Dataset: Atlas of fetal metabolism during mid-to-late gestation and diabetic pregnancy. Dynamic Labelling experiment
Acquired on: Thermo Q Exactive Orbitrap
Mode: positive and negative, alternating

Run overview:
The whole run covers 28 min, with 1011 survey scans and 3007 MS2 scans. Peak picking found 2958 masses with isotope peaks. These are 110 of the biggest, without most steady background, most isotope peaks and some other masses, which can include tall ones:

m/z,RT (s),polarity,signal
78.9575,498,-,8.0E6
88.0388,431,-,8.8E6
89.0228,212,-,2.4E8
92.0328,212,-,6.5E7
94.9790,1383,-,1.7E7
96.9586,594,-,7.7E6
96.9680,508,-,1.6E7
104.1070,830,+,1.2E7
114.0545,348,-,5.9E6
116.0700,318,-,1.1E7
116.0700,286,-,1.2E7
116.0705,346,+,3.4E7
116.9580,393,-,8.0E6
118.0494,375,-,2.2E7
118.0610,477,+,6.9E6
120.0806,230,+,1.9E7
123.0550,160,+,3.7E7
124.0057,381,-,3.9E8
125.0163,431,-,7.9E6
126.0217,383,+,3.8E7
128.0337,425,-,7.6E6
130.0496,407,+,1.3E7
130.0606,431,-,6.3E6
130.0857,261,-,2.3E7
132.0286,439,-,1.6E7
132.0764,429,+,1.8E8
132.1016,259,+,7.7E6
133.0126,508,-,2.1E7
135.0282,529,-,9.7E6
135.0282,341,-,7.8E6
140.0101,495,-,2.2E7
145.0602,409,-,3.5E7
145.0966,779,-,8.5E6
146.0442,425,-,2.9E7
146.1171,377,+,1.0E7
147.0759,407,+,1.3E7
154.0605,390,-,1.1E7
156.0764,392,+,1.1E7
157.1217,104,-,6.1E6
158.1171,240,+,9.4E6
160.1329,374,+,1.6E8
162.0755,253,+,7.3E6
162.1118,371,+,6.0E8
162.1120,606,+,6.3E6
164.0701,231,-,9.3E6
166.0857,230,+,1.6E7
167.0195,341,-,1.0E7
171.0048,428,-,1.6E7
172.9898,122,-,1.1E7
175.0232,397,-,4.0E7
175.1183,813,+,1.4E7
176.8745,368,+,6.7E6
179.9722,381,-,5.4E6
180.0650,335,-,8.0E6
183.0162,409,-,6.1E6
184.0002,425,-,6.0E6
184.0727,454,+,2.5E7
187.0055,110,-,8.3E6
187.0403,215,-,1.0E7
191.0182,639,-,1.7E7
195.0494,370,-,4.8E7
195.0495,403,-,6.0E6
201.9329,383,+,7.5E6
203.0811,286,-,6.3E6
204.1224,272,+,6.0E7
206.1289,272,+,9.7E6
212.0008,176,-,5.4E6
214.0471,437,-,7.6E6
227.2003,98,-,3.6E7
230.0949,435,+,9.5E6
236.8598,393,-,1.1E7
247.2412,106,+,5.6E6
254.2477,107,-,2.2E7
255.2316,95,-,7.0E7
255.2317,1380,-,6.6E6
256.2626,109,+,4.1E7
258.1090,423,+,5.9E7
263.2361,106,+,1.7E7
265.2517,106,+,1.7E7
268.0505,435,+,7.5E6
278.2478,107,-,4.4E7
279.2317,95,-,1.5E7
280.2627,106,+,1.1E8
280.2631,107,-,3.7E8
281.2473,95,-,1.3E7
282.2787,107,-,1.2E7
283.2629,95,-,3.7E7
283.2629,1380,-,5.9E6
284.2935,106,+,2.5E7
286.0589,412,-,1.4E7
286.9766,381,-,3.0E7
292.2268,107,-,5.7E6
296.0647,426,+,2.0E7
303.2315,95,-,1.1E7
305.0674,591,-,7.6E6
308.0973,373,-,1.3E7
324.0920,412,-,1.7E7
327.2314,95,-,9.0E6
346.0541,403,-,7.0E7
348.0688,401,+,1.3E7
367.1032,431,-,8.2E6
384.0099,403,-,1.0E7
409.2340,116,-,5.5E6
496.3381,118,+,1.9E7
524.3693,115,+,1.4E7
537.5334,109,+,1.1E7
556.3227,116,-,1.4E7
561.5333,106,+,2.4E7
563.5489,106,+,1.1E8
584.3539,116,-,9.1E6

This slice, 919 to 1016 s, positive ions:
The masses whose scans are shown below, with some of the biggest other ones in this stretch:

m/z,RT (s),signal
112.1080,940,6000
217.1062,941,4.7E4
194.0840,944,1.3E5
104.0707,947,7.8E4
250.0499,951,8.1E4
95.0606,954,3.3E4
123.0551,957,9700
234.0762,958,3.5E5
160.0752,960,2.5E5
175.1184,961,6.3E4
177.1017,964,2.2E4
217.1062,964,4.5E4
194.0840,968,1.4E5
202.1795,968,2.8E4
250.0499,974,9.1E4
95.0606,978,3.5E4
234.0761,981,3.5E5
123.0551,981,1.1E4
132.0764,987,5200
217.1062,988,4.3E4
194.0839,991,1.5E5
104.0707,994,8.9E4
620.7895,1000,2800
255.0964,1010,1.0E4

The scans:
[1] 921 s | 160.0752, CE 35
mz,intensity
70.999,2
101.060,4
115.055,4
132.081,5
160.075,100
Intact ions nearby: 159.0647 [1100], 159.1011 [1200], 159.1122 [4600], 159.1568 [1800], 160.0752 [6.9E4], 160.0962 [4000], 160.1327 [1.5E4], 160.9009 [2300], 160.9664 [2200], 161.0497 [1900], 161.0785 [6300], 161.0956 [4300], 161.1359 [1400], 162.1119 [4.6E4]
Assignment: Ion C10H10NO+, likely [M+H]+ of C10H9NO; structure open. Confidence 0.73.
Peak assignments:
- m/z 115.055 C9H7+ loss of CH3NO
- m/z 132.081 C9H10N+ loss of CO
- m/z 160.075 C10H10NO+ (precursor)
Structure candidates, most likely first:
- 1H-quinoline-8a-carbaldehyde, O=CC12C=CC=CC1=CC=CN2 as [M+H]+ 0.06
- 5-Hydroxytryptophol, OCCc1c[nH]c2ccc(O)cc12 as [M+H-H2O]+ 0.05
- not listed 0.89

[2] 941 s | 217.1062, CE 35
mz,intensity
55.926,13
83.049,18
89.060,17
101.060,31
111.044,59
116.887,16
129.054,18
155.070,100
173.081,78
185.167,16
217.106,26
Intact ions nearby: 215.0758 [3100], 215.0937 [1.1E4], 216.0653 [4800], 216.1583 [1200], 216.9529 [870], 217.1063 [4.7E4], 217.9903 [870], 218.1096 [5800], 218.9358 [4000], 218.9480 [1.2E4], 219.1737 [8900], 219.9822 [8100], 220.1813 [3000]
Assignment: [M+H]+ of C10H16O5; a weak lead is Lactone G (AA-DEG), O=C1CCCCC(=O)OCCOCCO1 or something close to it. Confidence 0.61.
Peak assignments:
- m/z 83.049 C5H7O+ loss of C5H10O4
- m/z 89.060 C4H9O2+ loss of C6H8O3
- m/z 101.060 C5H9O2+ loss of C5H8O3
- m/z 111.044 C6H7O2+ loss of C4H10O3
- m/z 129.054 C6H9O3+ loss of C4H8O2
- m/z 155.070 C8H11O3+ loss of C2H6O2
- m/z 173.081 C8H13O4+ loss of C2H4O
- m/z 217.106 C10H17O5+ (precursor)
Structure candidates for C10H16O5 [M+H]+, most likely first:
- Lactone G (AA-DEG), O=C1CCCCC(=O)OCCOCCO1 0.30
- not listed 0.70

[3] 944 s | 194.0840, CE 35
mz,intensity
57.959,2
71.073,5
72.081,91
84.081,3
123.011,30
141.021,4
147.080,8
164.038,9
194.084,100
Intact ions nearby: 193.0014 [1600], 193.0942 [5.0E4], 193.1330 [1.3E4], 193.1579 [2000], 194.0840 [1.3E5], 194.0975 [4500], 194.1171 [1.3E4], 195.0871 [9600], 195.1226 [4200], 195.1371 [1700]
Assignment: Ion formula probably C7H16NO3S+. Confidence 0.77.
Peak assignments:
- m/z 72.081 C4H10N+ loss of C3H6O3S
- m/z 123.011 C3H7O3S+ loss of C4H9N
- m/z 164.038 C5H10NO3S+ loss of C2H6
- m/z 194.084 C7H16NO3S+ (precursor)

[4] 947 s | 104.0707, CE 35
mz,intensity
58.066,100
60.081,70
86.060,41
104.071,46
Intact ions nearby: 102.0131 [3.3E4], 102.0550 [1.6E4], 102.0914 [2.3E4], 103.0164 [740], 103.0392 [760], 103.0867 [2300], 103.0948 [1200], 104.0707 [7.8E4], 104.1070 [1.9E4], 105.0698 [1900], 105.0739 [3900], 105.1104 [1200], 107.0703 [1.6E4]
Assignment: Ion formula probably C4H10NO2+. Confidence 0.90.
Peak assignments:
- m/z 58.066 C3H8N+ loss of CH2O2
- m/z 60.081 C3H10N+ loss of CO2
- m/z 86.060 C4H8NO+ loss of H2O
- m/z 104.071 C4H10NO2+ (precursor)
Structure candidates for C4H9NO2 [M+H]+, most likely first:
- 1-amino-1-hydroxybutan-2-one, CCC(=O)C(N)O 0.11
- 2-(methylamino)prop-2-ene-1,1-diol, C=C(NC)C(O)O 0.07
- not listed 0.82

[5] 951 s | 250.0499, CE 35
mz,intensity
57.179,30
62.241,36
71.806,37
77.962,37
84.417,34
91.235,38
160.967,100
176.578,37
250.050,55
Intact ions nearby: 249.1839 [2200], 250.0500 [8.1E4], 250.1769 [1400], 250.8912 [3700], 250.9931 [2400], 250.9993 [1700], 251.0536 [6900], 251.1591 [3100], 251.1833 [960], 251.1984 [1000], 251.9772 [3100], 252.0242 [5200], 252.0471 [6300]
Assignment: Ion formula C7H17KNO4S+; adduct and structure open. Another ion of the same compound would help confirm this. Much of the strong signal is not assigned to this ion.

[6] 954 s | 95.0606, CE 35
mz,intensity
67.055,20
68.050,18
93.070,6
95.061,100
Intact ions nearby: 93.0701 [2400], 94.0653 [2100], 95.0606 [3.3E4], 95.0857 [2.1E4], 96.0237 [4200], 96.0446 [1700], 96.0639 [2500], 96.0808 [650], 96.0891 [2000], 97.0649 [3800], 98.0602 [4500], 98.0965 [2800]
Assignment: Ion C5H7N2+, likely [M+H]+ of C5H6N2; structure open.

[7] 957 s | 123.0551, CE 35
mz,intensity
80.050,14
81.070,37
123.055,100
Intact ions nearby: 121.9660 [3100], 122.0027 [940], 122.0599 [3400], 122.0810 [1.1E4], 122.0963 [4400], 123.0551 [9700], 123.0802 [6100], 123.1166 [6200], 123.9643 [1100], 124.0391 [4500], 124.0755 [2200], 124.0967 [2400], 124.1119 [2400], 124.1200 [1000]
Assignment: Ion formula probably C6H7N2O+. The spectrum may be mixed.

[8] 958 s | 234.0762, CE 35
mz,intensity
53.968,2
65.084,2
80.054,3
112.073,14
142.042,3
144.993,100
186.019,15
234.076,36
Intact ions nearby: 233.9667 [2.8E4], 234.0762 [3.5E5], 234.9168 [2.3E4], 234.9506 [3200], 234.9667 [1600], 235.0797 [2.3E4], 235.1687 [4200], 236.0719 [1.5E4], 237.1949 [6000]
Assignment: [M+Na]+ of C7H17NO4S; best candidate, uncertain: C[N+](C)(CCO)CCCS(=O)(=O)[O-]. Confidence 0.52. Class: Organic sulfonic acids and derivatives.
Peak assignments:
- m/z 112.073 C4H11NNaO+ loss of C3H6O3S
- m/z 144.993 C3H6NaO3S+ loss of C4H11NO
- m/z 234.076 C7H17NNaO4S+ (precursor)
Structure candidates for C7H17NO4S [M+Na]+, most likely first:
- C[N+](C)(CCO)CCCS(=O)(=O)[O-] 0.52
- not listed 0.48

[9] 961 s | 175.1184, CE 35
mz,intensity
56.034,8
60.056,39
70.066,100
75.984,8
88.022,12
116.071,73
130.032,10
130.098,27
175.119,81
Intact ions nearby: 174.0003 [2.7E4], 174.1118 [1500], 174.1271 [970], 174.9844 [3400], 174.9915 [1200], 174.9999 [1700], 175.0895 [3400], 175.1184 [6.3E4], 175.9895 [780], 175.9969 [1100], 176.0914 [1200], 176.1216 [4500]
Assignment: [M+H]+ of C6H14N4O2; best candidate, uncertain: Arginine, NC(N)=NCCCC(N)C(=O)O. Confidence 0.69.
Peak assignments:
- m/z 70.066 C4H8N+ loss of C2H7N3O2
- m/z 116.071 C5H10NO2+ loss of CH5N3
- m/z 130.098 C5H12N3O+ loss of CH3NO
- m/z 175.119 C6H15N4O2+ (precursor)
Structure candidates for C6H14N4O2 [M+H]+, most likely first:
- Arginine, NC(N)=NCCCC(N)C(=O)O 0.69
- not listed 0.31

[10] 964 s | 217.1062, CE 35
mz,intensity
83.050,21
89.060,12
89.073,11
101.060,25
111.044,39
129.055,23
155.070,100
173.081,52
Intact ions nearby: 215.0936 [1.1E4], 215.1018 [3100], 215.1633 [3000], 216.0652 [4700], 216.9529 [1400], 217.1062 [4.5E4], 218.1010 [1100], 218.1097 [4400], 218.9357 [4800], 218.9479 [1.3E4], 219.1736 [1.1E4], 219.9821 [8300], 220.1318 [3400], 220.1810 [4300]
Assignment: [M+H]+ of C10H16O5; a weak lead is Lactone G (AA-DEG), O=C1CCCCC(=O)OCCOCCO1 or something close to it. Confidence 0.61.
Peak assignments:
- m/z 83.050 C5H7O+ loss of C5H10O4
- m/z 89.060 C4H9O2+ loss of C6H8O3
- m/z 101.060 C5H9O2+ loss of C5H8O3
- m/z 111.044 C6H7O2+ loss of C4H10O3
- m/z 129.055 C6H9O3+ loss of C4H8O2
- m/z 155.070 C8H11O3+ loss of C2H6O2
- m/z 173.081 C8H13O4+ loss of C2H4O
Structure candidates for C10H16O5 [M+H]+, most likely first:
- Lactone G (AA-DEG), O=C1CCCCC(=O)OCCOCCO1 0.31
- not listed 0.69

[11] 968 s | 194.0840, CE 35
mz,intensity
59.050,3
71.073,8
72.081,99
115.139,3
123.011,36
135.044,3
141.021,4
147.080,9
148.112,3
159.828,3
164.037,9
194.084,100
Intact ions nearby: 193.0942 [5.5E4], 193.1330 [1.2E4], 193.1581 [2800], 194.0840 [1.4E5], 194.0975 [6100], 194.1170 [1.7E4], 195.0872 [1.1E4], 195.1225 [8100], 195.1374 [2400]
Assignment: Ion formula probably C7H16NO3S+. Confidence 0.77.
Peak assignments:
- m/z 72.081 C4H10N+ loss of C3H6O3S
- m/z 123.011 C3H7O3S+ loss of C4H9N
- m/z 164.037 C5H10NO3S+ loss of C2H6
- m/z 194.084 C7H16NO3S+ (precursor)

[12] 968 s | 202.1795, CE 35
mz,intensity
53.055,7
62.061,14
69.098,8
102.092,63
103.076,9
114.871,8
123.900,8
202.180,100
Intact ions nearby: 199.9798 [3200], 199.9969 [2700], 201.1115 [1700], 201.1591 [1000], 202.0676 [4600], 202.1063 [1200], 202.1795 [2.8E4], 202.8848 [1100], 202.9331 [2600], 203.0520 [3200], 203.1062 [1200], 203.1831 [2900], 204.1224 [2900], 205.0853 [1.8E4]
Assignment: Likely 4-Hydroxy-1-(2-hydroxyethyl)-2,2,6,6-tetramethylpiperidine, CC1(C)CC(O)CC(C)(C)N1CCO (C11H23NO2, [M+H]+). Confidence 0.75.
Peak assignments:
- m/z 62.061 C2H8NO+ loss of C9H16O
- m/z 102.092 C5H12NO+ loss of C6H12O
- m/z 202.180 C11H24NO2+ (precursor)
Structure candidates for C11H23NO2 [M+H]+, most likely first:
- 4-Hydroxy-1-(2-hydroxyethyl)-2,2,6,6-tetramethylpiperidine, CC1(C)CC(O)CC(C)(C)N1CCO 0.75
- not listed 0.25

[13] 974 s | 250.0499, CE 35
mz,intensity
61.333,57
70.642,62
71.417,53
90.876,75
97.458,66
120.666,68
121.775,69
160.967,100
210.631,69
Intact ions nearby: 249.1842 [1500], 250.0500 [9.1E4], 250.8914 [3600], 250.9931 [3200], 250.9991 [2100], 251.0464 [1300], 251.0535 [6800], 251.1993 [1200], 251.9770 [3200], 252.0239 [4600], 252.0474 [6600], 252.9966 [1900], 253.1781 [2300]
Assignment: Ion formula C7H17KNO4S+; adduct and structure open. Another ion of the same compound would help confirm this. Much of the strong signal is not assigned to this ion.

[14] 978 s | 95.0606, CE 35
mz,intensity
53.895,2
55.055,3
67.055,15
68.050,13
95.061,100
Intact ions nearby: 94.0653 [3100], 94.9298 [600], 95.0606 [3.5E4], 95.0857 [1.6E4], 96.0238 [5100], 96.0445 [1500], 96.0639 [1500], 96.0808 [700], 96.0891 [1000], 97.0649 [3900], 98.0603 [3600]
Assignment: Ion C5H7N2+, likely [M+H]+ of C5H6N2; structure open.

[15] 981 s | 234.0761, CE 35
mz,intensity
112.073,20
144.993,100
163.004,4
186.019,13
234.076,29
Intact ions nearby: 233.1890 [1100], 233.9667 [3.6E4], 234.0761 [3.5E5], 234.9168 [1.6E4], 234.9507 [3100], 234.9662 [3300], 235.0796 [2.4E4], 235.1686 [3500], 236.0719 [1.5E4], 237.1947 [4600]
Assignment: [M+Na]+ of C7H17NO4S; best candidate, uncertain: C[N+](C)(CCO)CCCS(=O)(=O)[O-]. Confidence 0.53. Class: Organic sulfonic acids and derivatives.
Peak assignments:
- m/z 112.073 C4H11NNaO+ loss of C3H6O3S
- m/z 144.993 C3H6NaO3S+ loss of C4H11NO
- m/z 163.004 C3H8NaO4S+ loss of C4H9N
- m/z 234.076 C7H17NNaO4S+ (precursor)
Structure candidates for C7H17NO4S [M+Na]+, most likely first:
- C[N+](C)(CCO)CCCS(=O)(=O)[O-] 0.53
- not listed 0.47

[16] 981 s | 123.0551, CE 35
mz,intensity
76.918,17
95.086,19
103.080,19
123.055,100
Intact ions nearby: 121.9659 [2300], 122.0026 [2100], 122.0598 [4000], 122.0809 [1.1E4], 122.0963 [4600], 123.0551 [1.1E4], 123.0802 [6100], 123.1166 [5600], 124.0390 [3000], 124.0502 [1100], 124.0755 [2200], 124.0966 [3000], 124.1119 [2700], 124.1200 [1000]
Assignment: Ion formula probably C6H7N2O+. The spectrum may be mixed.

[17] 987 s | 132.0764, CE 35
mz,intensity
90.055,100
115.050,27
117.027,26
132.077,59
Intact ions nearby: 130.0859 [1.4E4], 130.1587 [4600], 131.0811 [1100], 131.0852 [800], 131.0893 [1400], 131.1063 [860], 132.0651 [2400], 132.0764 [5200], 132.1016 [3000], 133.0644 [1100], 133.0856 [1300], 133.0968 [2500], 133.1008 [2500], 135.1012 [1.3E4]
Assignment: Ion C4H10N3O2+, likely [M+H]+ of C4H9N3O2; structure open. Confidence 0.82. Class: Carboxylic acids and derivatives. The spectrum may be mixed.
Peak assignments:
- m/z 90.055 C3H8NO2+ loss of CH2N2
- m/z 115.050 C4H7N2O2+ loss of NH3
- m/z 132.077 C4H10N3O2+ (precursor)
Structure candidates for C4H9N3O2 [M+H]+, most likely first:
- Creatine, CN(CC(=O)O)C(=N)N 0.32
- 2-carbamimidamidopropanoic acid, CC(NC(=N)N)C(=O)O 0.13
- 3-Guanidinopropionic acid, NC(N)=NCCC(=O)O 0.03
- not listed 0.52

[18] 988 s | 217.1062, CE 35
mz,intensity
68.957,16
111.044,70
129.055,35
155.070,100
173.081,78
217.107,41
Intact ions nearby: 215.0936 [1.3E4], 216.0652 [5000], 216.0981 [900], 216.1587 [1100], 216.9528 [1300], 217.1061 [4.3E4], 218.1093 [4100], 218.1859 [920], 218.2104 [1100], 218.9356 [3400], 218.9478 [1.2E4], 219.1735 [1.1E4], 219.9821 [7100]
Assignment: [M+H]+ of C10H16O5; best candidate, uncertain: Lactone G (AA-DEG), O=C1CCCCC(=O)OCCOCCO1. A better scan would help confirm this. Confidence 0.58.
Peak assignments:
- m/z 111.044 C6H7O2+ loss of C4H10O3
- m/z 129.055 C6H9O3+ loss of C4H8O2
- m/z 155.070 C8H11O3+ loss of C2H6O2
- m/z 173.081 C8H13O4+ loss of C2H4O
- m/z 217.107 C10H17O5+ (precursor)
Structure candidates for C10H16O5 [M+H]+, most likely first:
- Lactone G (AA-DEG), O=C1CCCCC(=O)OCCOCCO1 0.58
- not listed 0.42

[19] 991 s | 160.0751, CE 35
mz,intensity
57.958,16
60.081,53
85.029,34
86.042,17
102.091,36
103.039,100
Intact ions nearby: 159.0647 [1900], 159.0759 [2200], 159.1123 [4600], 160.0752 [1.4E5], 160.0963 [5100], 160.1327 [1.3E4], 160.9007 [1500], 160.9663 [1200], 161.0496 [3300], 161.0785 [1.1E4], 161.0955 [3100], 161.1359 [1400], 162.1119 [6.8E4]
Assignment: Low-mass fragments fit 103.039 C4H7O3+, 85.029 C4H5O2+.

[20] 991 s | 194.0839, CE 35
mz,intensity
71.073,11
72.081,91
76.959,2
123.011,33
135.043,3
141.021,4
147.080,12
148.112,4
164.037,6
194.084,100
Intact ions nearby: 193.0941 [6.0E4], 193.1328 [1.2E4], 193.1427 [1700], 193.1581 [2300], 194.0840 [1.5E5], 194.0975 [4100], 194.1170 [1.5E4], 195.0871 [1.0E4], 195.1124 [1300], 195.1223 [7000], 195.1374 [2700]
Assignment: Ion formula probably C7H16NO3S+. Confidence 0.77.
Peak assignments:
- m/z 72.081 C4H10N+ loss of C3H6O3S
- m/z 123.011 C3H7O3S+ loss of C4H9N
- m/z 164.037 C5H10NO3S+ loss of C2H6
- m/z 194.084 C7H16NO3S+ (precursor)

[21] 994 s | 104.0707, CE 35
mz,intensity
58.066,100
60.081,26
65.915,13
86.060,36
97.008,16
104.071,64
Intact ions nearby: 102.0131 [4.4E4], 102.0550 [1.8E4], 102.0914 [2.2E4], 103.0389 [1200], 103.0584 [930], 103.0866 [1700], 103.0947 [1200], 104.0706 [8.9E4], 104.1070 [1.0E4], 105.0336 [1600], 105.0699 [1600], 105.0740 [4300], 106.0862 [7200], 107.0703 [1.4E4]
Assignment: Ion C4H10NO2+, likely [M+H]+ of C4H9NO2; structure open. Confidence 0.77.
Peak assignments:
- m/z 58.066 C3H8N+ loss of CH2O2
- m/z 60.081 C3H10N+ loss of CO2
- m/z 86.060 C4H8NO+ loss of H2O
- m/z 104.071 C4H10NO2+ (precursor)

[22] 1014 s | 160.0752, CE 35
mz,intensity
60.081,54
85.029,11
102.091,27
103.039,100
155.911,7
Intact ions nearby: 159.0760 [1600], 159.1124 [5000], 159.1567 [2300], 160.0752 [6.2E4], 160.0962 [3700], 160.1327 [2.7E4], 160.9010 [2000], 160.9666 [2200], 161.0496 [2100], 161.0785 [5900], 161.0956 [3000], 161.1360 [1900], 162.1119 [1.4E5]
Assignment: Not annotated.

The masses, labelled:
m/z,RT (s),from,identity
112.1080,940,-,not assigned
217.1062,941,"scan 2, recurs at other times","tentatively Lactone G (AA-DEG) or an isomer, C10H16O5 [M+H]+, usually a lab contaminant (perhaps background, or a peak's tail)"
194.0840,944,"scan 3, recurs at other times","tentatively C7H16NO3S+ (perhaps background, or a peak's tail)"
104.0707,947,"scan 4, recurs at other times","tentatively C4H10NO2+ (perhaps background, or a peak's tail)"
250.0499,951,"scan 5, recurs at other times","probably C7H17KNO4S+ (the spectrum may be mixed) (perhaps background, or a peak's tail)"
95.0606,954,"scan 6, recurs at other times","probably C5H6N2 [M+H]+ (perhaps background, or a peak's tail)"
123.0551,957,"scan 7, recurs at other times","tentatively C6H7N2O+ (the spectrum may be mixed) (perhaps background, or a peak's tail)"
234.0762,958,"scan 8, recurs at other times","tentatively C[N+](C)(CCO)CCCS(=O)(=O)[O-], C7H17NO4S [M+Na]+, usually a lab contaminant (perhaps background, or a peak's tail)"
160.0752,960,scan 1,probably C10H9NO [M+H]+
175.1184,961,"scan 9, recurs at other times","tentatively Arginine, C6H14N4O2 [M+H]+ (perhaps background, or a peak's tail)"
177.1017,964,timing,probably [M+NH4]+ of the molecule that gives 160.0752 (C10H9NO)
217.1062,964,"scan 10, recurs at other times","tentatively Lactone G (AA-DEG) or an isomer, C10H16O5 [M+H]+, usually a lab contaminant (perhaps background, or a peak's tail)"
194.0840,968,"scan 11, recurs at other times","tentatively C7H16NO3S+ (perhaps background, or a peak's tail)"
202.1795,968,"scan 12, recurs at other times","likely 4-Hydroxy-1-(2-hydroxyethyl)-2,2,6,6-tetramethylpiperidine, C11H23NO2 [M+H]+, usually a lab contaminant (perhaps background, or a peak's tail)"
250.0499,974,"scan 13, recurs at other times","probably C7H17KNO4S+ (the spectrum may be mixed) (perhaps background, or a peak's tail)"
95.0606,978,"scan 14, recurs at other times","probably C5H6N2 [M+H]+ (perhaps background, or a peak's tail)"
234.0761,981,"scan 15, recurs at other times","tentatively C[N+](C)(CCO)CCCS(=O)(=O)[O-], C7H17NO4S [M+Na]+, usually a lab contaminant (perhaps background, or a peak's tail)"
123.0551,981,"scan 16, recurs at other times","tentatively C6H7N2O+ (the spectrum may be mixed) (perhaps background, or a peak's tail)"
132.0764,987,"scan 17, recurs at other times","probably C4H9N3O2 [M+H]+ (the spectrum may be mixed) (perhaps background, or a peak's tail)"
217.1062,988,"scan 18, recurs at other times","tentatively Lactone G (AA-DEG), C10H16O5 [M+H]+, usually a lab contaminant (perhaps background, or a peak's tail)"
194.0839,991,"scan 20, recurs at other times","tentatively C7H16NO3S+ (perhaps background, or a peak's tail)"
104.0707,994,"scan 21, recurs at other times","probably C4H9NO2 [M+H]+ (perhaps background, or a peak's tail)"
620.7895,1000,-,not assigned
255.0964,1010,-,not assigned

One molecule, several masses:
- At 960 s, 2 masses probably come from one molecule, C10H9NO: 160.0752 [M+H]+ and 177.1017 [M+NH4]+.